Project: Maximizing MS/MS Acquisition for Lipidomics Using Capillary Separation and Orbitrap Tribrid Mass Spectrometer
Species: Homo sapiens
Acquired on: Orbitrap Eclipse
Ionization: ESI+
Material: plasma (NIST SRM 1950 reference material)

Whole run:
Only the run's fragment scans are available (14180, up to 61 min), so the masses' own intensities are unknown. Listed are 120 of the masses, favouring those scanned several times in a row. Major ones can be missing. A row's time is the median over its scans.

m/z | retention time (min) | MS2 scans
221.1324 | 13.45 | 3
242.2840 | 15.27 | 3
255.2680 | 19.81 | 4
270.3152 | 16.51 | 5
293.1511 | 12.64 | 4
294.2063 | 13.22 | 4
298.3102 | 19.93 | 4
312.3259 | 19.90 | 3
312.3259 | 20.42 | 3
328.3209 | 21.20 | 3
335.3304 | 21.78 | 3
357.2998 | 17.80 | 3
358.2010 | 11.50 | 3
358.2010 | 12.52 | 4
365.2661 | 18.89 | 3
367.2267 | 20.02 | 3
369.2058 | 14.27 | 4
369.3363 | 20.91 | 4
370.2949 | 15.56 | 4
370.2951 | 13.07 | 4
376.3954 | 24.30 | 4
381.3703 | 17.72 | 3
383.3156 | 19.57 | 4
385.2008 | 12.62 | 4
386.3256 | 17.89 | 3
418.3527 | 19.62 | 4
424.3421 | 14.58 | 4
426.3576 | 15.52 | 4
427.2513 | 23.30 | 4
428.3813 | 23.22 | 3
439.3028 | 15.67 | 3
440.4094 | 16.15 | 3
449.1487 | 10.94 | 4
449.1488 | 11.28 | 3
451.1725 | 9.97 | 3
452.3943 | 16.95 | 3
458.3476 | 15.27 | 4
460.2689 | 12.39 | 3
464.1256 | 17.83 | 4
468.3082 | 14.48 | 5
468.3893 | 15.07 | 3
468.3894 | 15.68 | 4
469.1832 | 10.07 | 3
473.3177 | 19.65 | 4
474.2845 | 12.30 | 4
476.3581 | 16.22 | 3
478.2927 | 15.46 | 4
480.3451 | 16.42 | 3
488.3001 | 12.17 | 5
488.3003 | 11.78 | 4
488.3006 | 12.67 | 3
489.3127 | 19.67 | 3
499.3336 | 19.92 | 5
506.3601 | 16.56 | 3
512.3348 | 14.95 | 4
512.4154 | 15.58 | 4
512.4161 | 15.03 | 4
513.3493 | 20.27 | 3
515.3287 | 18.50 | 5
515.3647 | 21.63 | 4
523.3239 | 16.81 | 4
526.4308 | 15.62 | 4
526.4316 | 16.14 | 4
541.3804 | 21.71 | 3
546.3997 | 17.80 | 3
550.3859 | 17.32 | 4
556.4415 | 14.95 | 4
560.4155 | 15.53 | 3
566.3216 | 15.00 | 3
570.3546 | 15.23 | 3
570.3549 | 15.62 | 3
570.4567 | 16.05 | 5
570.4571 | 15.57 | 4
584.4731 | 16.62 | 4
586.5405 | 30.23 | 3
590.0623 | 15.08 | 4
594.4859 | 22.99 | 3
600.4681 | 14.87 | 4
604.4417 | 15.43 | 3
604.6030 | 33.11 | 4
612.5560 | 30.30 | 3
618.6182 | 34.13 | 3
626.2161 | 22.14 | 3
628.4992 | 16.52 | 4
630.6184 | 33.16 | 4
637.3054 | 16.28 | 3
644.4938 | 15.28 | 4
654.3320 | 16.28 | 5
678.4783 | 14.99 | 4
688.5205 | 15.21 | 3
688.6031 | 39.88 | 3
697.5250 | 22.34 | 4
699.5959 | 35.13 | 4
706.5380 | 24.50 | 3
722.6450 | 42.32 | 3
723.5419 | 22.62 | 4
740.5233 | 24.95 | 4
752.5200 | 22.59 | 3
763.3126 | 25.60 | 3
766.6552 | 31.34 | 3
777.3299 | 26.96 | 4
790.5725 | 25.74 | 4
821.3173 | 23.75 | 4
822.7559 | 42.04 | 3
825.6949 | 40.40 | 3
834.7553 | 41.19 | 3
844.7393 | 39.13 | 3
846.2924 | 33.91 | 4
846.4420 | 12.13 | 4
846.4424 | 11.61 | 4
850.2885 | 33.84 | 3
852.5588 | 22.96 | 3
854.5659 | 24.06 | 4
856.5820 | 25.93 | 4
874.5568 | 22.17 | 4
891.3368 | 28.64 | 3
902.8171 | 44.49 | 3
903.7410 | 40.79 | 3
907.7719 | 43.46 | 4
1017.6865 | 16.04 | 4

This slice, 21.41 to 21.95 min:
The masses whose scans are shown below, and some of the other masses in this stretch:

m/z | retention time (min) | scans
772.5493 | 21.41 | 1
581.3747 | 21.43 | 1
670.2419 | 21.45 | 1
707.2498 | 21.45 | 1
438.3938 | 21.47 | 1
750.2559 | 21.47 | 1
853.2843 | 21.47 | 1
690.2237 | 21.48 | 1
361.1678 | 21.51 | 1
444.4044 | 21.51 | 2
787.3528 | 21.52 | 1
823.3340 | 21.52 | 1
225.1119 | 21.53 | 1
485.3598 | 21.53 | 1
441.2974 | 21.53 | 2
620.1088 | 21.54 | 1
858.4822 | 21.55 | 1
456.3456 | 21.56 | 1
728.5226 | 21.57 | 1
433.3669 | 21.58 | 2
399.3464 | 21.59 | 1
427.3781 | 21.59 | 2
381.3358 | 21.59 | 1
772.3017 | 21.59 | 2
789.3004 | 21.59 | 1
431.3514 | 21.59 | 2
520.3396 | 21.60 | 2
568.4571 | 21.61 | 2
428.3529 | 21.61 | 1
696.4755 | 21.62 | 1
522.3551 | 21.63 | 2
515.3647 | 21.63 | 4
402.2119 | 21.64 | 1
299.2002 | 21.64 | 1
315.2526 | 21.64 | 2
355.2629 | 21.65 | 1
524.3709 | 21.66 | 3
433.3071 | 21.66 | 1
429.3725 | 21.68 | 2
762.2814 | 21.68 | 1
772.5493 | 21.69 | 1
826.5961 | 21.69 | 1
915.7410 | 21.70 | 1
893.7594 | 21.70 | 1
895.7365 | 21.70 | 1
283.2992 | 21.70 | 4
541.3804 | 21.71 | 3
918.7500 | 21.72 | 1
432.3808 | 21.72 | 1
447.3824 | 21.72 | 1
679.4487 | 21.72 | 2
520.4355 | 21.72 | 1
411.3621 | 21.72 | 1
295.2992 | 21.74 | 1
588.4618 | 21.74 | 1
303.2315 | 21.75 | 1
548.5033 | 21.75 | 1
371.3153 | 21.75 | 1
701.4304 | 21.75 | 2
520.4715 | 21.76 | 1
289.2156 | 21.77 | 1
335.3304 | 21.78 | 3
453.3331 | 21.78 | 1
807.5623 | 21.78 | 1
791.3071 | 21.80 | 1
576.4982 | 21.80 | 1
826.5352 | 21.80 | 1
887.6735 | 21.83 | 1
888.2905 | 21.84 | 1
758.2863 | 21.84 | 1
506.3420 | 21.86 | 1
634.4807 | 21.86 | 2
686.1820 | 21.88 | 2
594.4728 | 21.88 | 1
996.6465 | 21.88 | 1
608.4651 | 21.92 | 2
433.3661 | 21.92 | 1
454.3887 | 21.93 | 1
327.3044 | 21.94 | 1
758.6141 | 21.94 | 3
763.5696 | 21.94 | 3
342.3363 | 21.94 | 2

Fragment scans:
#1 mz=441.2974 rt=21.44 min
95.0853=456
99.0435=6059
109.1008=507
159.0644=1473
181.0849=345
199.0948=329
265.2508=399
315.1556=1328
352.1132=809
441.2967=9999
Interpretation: Ranked ion formulas (unconfirmed): C21H46O7P+ 0.62; C26H42NaO4+ 0.11. If right, neutral C21H45O7P, [M+H]+. If C21H46O7P+: peaks explained: 315.1556 C12H28O7P+, 181.0849 C10H13O3+, 159.0644 C7H11O4+, 109.1008 C8H13+, 99.0435 C5H7O2+, 95.0853 C7H11+. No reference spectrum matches.

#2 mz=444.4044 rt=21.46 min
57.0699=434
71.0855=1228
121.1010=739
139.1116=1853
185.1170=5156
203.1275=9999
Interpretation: Composition C26H54NO4+; not identified further.
Fragment ions: 57.0699 C4H9+ | 71.0855 C5H11+ | 121.1010 C9H13+ | 139.1116 C9H15O+ | 185.1170 C10H17O3+ | 203.1275 C10H19O4+

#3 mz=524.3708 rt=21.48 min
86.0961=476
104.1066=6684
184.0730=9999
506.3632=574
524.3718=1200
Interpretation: Fragments are those of a lysophosphatidylcholine. Mass fits LPC 18:0, C26H54NO7P, as [M+H]+.
Fragment ions: 86.0961 C5H12N+ | 104.1066 C5H14NO+ | 184.0730 C5H15NO4P+ | 524.3718 C26H55NO7P+ precursor

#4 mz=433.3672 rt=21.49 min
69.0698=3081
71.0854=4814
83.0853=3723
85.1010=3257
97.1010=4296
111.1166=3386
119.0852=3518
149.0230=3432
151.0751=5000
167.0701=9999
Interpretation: Tentative composition C28H49O3+. This ion alone may not settle the call.
Fragment ions: 69.0698 C5H9+ | 71.0854 C5H11+ | 83.0853 C6H11+ | 85.1010 C6H13+ | 97.1010 C7H13+ | 111.1166 C8H15+ | 119.0852 C9H11+ | 151.0751 C9H11O2+ | 167.0701 C9H11O3+

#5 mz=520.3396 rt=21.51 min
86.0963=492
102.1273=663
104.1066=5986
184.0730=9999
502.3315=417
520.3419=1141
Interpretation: Level 3: LPC 18:2 | C26H50NO7P | [M+H]+.
Fragment ions: 86.0963 C5H12N+ | 102.1273 C6H16N+ | 104.1066 C5H14NO+ | 184.0730 C5H15NO4P+ | 520.3419 C26H51NO7P+ precursor

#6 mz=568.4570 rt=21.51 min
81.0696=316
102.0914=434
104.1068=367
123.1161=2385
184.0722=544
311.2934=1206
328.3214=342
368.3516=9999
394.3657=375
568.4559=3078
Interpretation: Tentative composition C33H62NO6+.
Fragment ions: 102.0914 C5H12NO+ | 123.1161 C9H15+ | 311.2934 C20H39O2+ | 368.3516 C23H46NO2+ | 568.4559 C33H62NO6+ precursor

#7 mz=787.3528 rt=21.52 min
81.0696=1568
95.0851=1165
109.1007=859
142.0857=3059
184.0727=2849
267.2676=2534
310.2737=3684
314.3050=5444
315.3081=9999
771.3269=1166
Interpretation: Fragments with one fitting formula: 142.0857 C7H12NO2+, 109.1007 C8H13+, 95.0851 C7H11+, 81.0696 C6H9+. No confident formula. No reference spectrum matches.

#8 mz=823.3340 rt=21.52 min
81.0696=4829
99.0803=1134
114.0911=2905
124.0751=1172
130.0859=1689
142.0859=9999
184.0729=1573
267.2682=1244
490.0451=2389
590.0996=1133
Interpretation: Fragments with one fitting formula: 142.0859 C7H12NO2+, 130.0859 C6H12NO2+, 124.0751 C7H10NO+, 114.0911 C6H12NO+, 99.0803 C6H11O+, 81.0696 C6H9+. No confident formula. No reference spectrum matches.

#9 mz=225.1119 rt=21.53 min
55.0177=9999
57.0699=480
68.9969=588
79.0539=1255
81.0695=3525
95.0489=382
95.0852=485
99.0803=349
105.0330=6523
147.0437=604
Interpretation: Likely formula C12H16O4 ([M+H]+, ion C12H17O4+).
Possible structures for C12H16O4 [M+H]+ (probability): (2-prop-2-enoyloxycyclohexyl) prop-2-enoate, C=CC(=O)OC1CCCCC1OC(=O)C=C, p=0.08 | (4-prop-2-enoyloxycyclohexyl) prop-2-enoate, C=CC(=O)OC1CCC(OC(=O)C=C)CC1, p=0.08 | (3-prop-2-enoyloxycyclohexyl) prop-2-enoate, C=CC(=O)OC1CCCC(OC(=O)C=C)C1, p=0.03 | something else, p=0.81
Fragment ions: 55.0177 C3H3O+ | 57.0699 C4H9+ | 68.9969 C3HO2+ | 79.0539 C6H7+ | 81.0695 C6H9+ | 95.0852 C7H11+ | 105.0330 C7H5O+ | 147.0437 C9H7O2+

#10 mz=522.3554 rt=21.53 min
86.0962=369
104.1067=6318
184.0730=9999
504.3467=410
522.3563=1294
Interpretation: Level 3: LPC 18:1 | C26H52NO7P | [M+H]+. The chain is known only by its carbons and double bonds.
Fragment ions: 104.1067 C5H14NO+ | 184.0730 C5H15NO4P+ | 522.3563 C26H53NO7P+ precursor

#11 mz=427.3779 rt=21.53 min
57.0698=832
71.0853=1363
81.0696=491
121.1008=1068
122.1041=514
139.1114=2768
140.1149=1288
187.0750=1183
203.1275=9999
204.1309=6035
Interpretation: Likely formula C26H50O4 ([M+H]+, ion C26H51O4+).
Fragment ions: 57.0698 C4H9+ | 71.0853 C5H11+ | 81.0696 C6H9+ | 121.1008 C9H13+ | 139.1114 C9H15O+ | 203.1275 C10H19O4+

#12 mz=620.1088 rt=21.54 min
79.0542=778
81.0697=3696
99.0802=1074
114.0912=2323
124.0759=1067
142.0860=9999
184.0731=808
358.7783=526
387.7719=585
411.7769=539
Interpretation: Ranked ion formulas (unconfirmed): C23H26NO19+ 0.57. If C23H26NO19+: fragments: 142.0860 C7H12NO2+, 124.0759 C7H10NO+, 114.0912 C6H12NO+, 99.0802 C6H11O+, 81.0697 C6H9+, 79.0542 C6H7+. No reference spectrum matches.

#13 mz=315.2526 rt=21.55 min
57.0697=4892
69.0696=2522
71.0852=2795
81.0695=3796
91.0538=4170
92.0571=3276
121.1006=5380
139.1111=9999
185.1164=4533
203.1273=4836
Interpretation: Level 3: C18H34O4 | [M+H]+ | Dibutyl sebacate or isomer | CCCCOC(=O)CCCCCCCCC(=O)OCCCC.
Fragment ions: 57.0697 C4H9+ | 69.0696 C5H9+ | 81.0695 C6H9+ | 91.0538 C7H7+ | 121.1006 C9H13+ | 139.1111 C9H15O+ | 185.1164 C10H17O3+ | 203.1273 C10H19O4+

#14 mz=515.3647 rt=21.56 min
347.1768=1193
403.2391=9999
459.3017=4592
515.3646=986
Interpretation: Tentatively Irgafos 38, CCOP(Oc1c(C)cc(C(C)(C)C)cc1C(C)(C)C)Oc1c(C)cc(C(C)(C)C)cc1C(C)(C)C or a related isomer (C32H51O3P, [M+H]+).
Possible structures for C32H51O3P [M+H]+ (probability): Irgafos 38, CCOP(Oc1c(C)cc(C(C)(C)C)cc1C(C)(C)C)Oc1c(C)cc(C(C)(C)C)cc1C(C)(C)C, p=0.21 | CCCCOP(Oc1ccc(C(C)(C)C)cc1C(C)(C)C)Oc1ccc(C(C)(C)C)cc1C(C)(C)C (in silico), p=0.07 | tert-butyl bis(2,4-ditert-butylphenyl) phosphite, CC(C)(C)OP(Oc1ccc(C(C)(C)C)cc1C(C)(C)C)Oc1ccc(C(C)(C)C)cc1C(C)(C)C, p=0.07 | something else, p=0.65
Fragment ions: 347.1768 C20H28O3P+ | 403.2391 C24H36O3P+ | 459.3017 C28H44O3P+ loss of C4H8 | 515.3646 C32H52O3P+ precursor

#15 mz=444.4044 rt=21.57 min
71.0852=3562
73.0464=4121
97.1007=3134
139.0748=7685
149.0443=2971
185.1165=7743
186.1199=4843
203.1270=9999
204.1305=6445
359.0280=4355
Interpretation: Likely formula C26H50O4 ([M+NH4]+, ion C26H54NO4+). A better scan would help confirm this.
Possible structures for C26H50O4 [M+NH4]+ (probability): bis (2ethylhexyl) sebacate, CCCCC(CC)COC(=O)CCCCCCCCC(=O)OCC(CC)CCCC, p=0.20 | Dioctyl sebacate, CCCCCCCCOC(=O)CCCCCCCCC(=O)OCCCCCCCC, p=0.08 | something else, p=0.72
Fragment ions: 71.0852 C5H11+ | 97.1007 C7H13+ | 139.0748 C8H11O2+ | 185.1165 C10H17O3+ | 203.1270 C10H19O4+

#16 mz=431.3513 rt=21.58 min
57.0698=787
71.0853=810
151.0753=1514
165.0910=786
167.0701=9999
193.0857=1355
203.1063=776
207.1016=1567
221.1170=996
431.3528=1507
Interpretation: Composition C28H47O3+; not identified further.
Fragment ions: 57.0698 C4H9+ | 71.0853 C5H11+ | 151.0753 C9H11O2+ | 165.0910 C10H13O2+ | 167.0701 C9H11O3+ | 193.0857 C11H13O3+ | 203.1063 C13H15O2+ | 207.1016 C12H15O3+ | 221.1170 C13H17O3+ | 431.3528 C28H47O3+ precursor

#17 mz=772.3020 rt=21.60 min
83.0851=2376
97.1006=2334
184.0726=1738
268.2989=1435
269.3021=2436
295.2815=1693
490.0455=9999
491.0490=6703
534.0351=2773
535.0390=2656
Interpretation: Fragments with one fitting formula: 97.1006 C7H13+, 83.0851 C6H11+. No confident formula. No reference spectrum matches.

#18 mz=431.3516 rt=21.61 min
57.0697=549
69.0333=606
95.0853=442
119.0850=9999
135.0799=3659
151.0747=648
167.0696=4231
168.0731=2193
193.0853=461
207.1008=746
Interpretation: Tentative composition C28H47O3+.
Possible structures for C28H46O3 [M+H]+ (probability): CC(=CCC1=C(O)C(C)=C(C)C(=O)C1=O)CCCC(C)CCCC(C)CCCC(C)C, p=0.14 | CC1=C(C)C2=C(CCC(C)(CCCC(C)CCCC(C)CCCC(C)C)O2)C(=O)C1=O, p=0.13 | something else, p=0.73
Fragment ions: 57.0697 C4H9+ | 69.0333 C4H5O+ | 95.0853 C7H11+ | 119.0850 C9H11+ | 135.0799 C9H11O+ | 151.0747 C9H11O2+ | 167.0696 C9H11O3+ | 193.0853 C11H13O3+ | 207.1008 C12H15O3+

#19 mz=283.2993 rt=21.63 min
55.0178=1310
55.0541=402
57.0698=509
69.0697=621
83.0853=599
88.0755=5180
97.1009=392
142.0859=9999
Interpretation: Composition C19H39O+; not identified further. A better scan would help confirm this. Much of the strong signal is not assigned to this ion.

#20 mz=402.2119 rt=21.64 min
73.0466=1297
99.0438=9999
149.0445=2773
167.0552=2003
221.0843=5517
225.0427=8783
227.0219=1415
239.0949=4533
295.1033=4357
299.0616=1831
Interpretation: Likely siloxane background ion.

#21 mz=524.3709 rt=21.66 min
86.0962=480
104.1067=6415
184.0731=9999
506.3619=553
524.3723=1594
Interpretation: Fragments are those of a lysophosphatidylcholine. Mass fits LPC 18:0, C26H54NO7P, as [M+H]+.
Fragment ions: 86.0962 C5H12N+ | 104.1067 C5H14NO+ | 184.0731 C5H15NO4P+ | 524.3723 C26H55NO7P+ precursor

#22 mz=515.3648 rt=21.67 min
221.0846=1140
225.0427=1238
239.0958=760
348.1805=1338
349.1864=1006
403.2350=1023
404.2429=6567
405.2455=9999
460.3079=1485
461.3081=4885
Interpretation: Composition C32H52O3P+; not identified further. A better scan would help confirm this. Much of the strong signal is not assigned to this ion.

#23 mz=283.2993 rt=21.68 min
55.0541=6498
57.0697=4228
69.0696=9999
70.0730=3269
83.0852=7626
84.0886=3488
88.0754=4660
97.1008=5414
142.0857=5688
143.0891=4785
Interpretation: A weak lead: FOH 19:1, C19H38O, [M+H]+.
Fragment ions: 55.0541 C4H7+ | 57.0697 C4H9+ | 69.0696 C5H9+ | 83.0852 C6H11+ | 97.1008 C7H13+

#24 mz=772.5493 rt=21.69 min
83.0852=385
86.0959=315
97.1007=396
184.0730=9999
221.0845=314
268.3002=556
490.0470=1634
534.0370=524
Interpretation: A weak lead: PC 34:3;O, C42H78NO9P, [M+H]+.
Fragment ions: 184.0730 C5H15NO4P+

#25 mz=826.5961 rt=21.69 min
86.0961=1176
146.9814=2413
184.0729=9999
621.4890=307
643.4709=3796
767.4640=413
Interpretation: Probably PC 38:4;O, C46H84NO9P, as [M+H]+.
Fragment ions: 86.0961 C5H12N+ | 184.0729 C5H15NO4P+

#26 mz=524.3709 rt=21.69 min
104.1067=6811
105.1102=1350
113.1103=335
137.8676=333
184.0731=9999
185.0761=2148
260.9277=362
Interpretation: lysophosphatidylcholine; LPC 18:0; C26H54NO7P; [M+H]+.
Fragment ions: 104.1067 C5H14NO+ | 184.0731 C5H15NO4P+

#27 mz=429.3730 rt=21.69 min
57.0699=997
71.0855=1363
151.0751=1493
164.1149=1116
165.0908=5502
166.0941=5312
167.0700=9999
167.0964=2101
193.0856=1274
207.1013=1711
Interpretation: Tentative composition C29H49O2+. Much of the strong signal is not assigned to this ion.

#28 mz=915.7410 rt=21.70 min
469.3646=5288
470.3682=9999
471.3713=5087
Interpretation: Composition C58H100NaO6+; not identified further. This ion alone may not settle the call.

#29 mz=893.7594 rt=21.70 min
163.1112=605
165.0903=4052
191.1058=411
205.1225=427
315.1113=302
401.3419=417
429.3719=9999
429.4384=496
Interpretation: Composition C58H101O6+; not identified further. Likely class: Prenol lipids.
Fragment ions: 163.1112 C11H15O+ | 165.0903 C10H13O2+ | 191.1058 C12H15O2+ | 205.1225 C13H17O2+ | 429.3719 C29H49O2+

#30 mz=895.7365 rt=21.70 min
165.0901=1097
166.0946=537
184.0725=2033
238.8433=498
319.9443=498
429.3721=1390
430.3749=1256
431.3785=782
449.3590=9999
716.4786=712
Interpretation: Tentative composition C55H100NaO7+.
Fragment ions: 165.0901 C10H13O2+ | 429.3721 C29H49O2+ | 449.3590 C26H50NaO4+

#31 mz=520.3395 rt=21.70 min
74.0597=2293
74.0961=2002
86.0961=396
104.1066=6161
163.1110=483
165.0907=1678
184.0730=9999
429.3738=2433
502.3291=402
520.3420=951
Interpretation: [M+H]+ of LPC 18:2, C26H50NO7P (rule-based lipid annotation).
Fragment ions: 74.0597 C3H8NO+ | 74.0961 C4H12N+ | 104.1066 C5H14NO+ | 163.1110 C11H15O+ | 165.0907 C10H13O2+ | 184.0730 C5H15NO4P+ | 502.3291 C26H49NO6P+ loss of H2O | 520.3420 C26H51NO7P+ precursor

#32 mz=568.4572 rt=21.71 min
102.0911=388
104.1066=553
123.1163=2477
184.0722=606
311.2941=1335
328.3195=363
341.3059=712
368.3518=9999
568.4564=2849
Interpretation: Tentative composition C33H62NO6+.
Fragment ions: 104.1066 C5H14NO+ | 123.1163 C9H15+ | 311.2941 C20H39O2+ | 368.3518 C23H46NO2+ | 568.4564 C33H62NO6+ precursor

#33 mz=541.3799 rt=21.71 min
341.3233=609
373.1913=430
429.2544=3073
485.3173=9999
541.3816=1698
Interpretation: Tentative composition C34H54O3P+.
Fragment ions: 373.1913 C22H30O3P+ | 429.2544 C26H38O3P+ | 485.3173 C30H46O3P+ loss of C4H8 | 541.3816 C34H54O3P+ precursor

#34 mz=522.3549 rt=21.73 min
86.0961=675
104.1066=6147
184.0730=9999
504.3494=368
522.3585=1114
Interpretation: Fragments are those of a lysophosphatidylcholine. Mass fits LPC 18:1, C26H52NO7P, as [M+H]+. The chain is known only by its carbons and double bonds.
Fragment ions: 86.0961 C5H12N+ | 104.1066 C5H14NO+ | 184.0730 C5H15NO4P+ | 522.3585 C26H53NO7P+ precursor

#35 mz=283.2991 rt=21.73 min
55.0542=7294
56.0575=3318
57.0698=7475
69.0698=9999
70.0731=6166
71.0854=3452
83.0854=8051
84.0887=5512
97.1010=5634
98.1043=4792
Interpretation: Composition C19H39O+; not identified further.
Fragment ions: 55.0542 C4H7+ | 57.0698 C4H9+ | 69.0698 C5H9+ | 71.0854 C5H11+ | 83.0854 C6H11+ | 97.1010 C7H13+

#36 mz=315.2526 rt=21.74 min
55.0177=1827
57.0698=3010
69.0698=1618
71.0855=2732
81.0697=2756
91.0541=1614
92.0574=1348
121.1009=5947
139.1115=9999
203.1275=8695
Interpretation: C18H34O4, [M+H]+: Dibutyl sebacate or an isomer (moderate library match). CCCCOC(=O)CCCCCCCCC(=O)OCCCC.
Fragment ions: 55.0177 C3H3O+ | 57.0698 C4H9+ | 69.0698 C5H9+ | 81.0697 C6H9+ | 91.0541 C7H7+ | 121.1009 C9H13+ | 139.1115 C9H15O+ | 203.1275 C10H19O4+

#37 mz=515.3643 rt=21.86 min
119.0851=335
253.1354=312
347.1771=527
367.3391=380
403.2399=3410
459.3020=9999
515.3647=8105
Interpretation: Tentatively Irgafos 38, CCOP(Oc1c(C)cc(C(C)(C)C)cc1C(C)(C)C)Oc1c(C)cc(C(C)(C)C)cc1C(C)(C)C or a related isomer (C32H51O3P, [M+H]+). Likely class: Benzene and substituted derivatives.
Possible structures for C32H51O3P [M+H]+ (probability): Irgafos 38, CCOP(Oc1c(C)cc(C(C)(C)C)cc1C(C)(C)C)Oc1c(C)cc(C(C)(C)C)cc1C(C)(C)C, p=0.21 | CCCCOP(Oc1ccc(C(C)(C)C)cc1C(C)(C)C)Oc1ccc(C(C)(C)C)cc1C(C)(C)C (in silico), p=0.07 | tert-butyl bis(2,4-ditert-butylphenyl) phosphite, CC(C)(C)OP(Oc1ccc(C(C)(C)C)cc1C(C)(C)C)Oc1ccc(C(C)(C)C)cc1C(C)(C)C, p=0.07 | something else, p=0.65
Fragment ions: 347.1771 C20H28O3P+ | 403.2399 C24H36O3P+ | 459.3020 C28H44O3P+ loss of C4H8 | 515.3647 C32H52O3P+ precursor

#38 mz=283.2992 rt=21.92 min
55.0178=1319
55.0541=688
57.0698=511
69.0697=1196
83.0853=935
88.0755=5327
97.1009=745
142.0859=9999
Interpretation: Composition C19H39O+; not identified further. A better scan would help confirm this. Much of the strong signal is not assigned to this ion.

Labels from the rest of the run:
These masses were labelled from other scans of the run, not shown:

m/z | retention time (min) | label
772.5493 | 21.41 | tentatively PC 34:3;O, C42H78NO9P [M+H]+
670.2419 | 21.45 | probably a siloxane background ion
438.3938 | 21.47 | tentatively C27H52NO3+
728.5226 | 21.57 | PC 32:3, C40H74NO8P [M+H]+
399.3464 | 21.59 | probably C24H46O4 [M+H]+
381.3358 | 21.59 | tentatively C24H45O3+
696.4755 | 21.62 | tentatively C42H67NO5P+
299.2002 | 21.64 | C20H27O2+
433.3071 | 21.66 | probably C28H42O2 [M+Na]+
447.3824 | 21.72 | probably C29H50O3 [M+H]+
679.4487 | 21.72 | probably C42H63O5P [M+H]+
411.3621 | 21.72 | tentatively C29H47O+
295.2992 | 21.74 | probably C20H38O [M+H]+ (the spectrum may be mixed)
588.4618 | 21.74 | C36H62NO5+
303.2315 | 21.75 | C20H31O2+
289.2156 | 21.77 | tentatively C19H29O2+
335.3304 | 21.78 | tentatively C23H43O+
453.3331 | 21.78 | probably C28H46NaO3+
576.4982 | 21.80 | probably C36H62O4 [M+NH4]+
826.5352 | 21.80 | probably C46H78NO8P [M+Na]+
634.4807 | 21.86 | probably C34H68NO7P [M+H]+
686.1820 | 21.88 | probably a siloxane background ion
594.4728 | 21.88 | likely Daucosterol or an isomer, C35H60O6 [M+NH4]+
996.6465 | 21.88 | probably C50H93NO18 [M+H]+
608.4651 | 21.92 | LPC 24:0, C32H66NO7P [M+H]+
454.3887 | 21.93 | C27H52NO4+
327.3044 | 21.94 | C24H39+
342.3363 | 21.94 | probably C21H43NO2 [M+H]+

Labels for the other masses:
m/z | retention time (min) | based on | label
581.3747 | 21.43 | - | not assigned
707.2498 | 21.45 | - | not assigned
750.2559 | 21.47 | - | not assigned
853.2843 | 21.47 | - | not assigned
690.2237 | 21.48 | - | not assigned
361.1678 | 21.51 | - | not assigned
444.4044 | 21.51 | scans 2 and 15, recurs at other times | probably C26H50O4 [M+NH4]+ (perhaps background, or a peak's tail)
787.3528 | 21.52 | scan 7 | not assigned
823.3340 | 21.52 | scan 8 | not assigned
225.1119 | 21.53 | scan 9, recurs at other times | probably C12H16O4 [M+H]+ (perhaps background, or a peak's tail)
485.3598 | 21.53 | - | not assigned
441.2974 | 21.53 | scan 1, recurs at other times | not assigned (perhaps background, or a peak's tail)
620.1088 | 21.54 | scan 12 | not assigned
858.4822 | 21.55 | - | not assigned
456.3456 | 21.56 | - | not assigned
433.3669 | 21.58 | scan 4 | tentatively C28H49O3+
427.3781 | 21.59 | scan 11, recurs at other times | probably C26H50O4 [M+H]+ (perhaps background, or a peak's tail)
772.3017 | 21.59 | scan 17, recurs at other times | not assigned (perhaps background, or a peak's tail)
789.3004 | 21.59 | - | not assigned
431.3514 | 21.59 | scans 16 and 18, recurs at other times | C28H47O3+ (perhaps background, or a peak's tail)
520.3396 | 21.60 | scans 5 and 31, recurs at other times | LPC 18:2, C26H50NO7P [M+H]+ (perhaps background, or a peak's tail)
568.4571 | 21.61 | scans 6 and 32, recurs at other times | tentatively C33H62NO6+ (perhaps background, or a peak's tail)
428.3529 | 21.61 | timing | probably [M+NH4]+ of the molecule that gives 433.3071 (C28H42O2)
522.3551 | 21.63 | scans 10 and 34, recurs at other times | LPC 18:1, C26H52NO7P [M+H]+ (perhaps background, or a peak's tail)
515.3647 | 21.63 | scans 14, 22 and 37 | tentatively Irgafos 38 or an isomer, C32H51O3P [M+H]+, usually a lab contaminant
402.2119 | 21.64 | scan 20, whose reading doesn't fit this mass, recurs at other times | not assigned (perhaps background, or a peak's tail)
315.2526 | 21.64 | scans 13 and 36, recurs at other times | tentatively Dibutyl sebacate or an isomer, C18H34O4 [M+H]+, usually a lab contaminant (perhaps background, or a peak's tail)
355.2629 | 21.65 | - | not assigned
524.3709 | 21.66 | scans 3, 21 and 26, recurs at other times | LPC 18:0, C26H54NO7P [M+H]+ (perhaps background, or a peak's tail)
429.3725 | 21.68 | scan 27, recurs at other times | tentatively C29H49O2+ (the spectrum may be mixed) (perhaps background, or a peak's tail)
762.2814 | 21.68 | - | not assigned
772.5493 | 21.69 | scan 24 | tentatively PC 34:3;O, C42H78NO9P [M+H]+
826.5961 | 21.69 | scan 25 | likely PC 38:4;O, C46H84NO9P [M+H]+
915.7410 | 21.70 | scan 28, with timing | probably [2M+Na]+ of the molecule that gives 447.3824 (C29H50O3)
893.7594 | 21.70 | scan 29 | C58H101O6+
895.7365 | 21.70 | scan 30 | tentatively C55H100NaO7+
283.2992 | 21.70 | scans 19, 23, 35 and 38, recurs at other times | tentatively FOH 19:1, C19H38O [M+H]+ (perhaps background, or a peak's tail)
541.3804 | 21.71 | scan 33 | tentatively C34H54O3P+
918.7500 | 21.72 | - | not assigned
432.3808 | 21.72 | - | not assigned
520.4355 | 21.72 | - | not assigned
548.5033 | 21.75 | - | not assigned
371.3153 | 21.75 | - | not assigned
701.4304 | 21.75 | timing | probably [M+Na]+ of the molecule that gives 679.4487 (C42H63O5P)
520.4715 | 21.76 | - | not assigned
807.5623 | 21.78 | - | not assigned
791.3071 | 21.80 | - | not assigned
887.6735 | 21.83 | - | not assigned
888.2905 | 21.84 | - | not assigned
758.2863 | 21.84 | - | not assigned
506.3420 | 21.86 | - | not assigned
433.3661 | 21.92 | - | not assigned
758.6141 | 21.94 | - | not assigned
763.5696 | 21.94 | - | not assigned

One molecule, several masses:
- At 21.66 min, 2 masses probably come from one molecule, C28H42O2: 433.3071 [M+Na]+ and 428.3529 [M+NH4]+.
- At 21.72 min, 2 masses probably come from one molecule, C29H50O3: 447.3824 [M+H]+ and 915.7410 [2M+Na]+.
- At 21.72 min, 2 masses probably come from one molecule, C42H63O5P: 679.4487 [M+H]+ and 701.4304 [M+Na]+.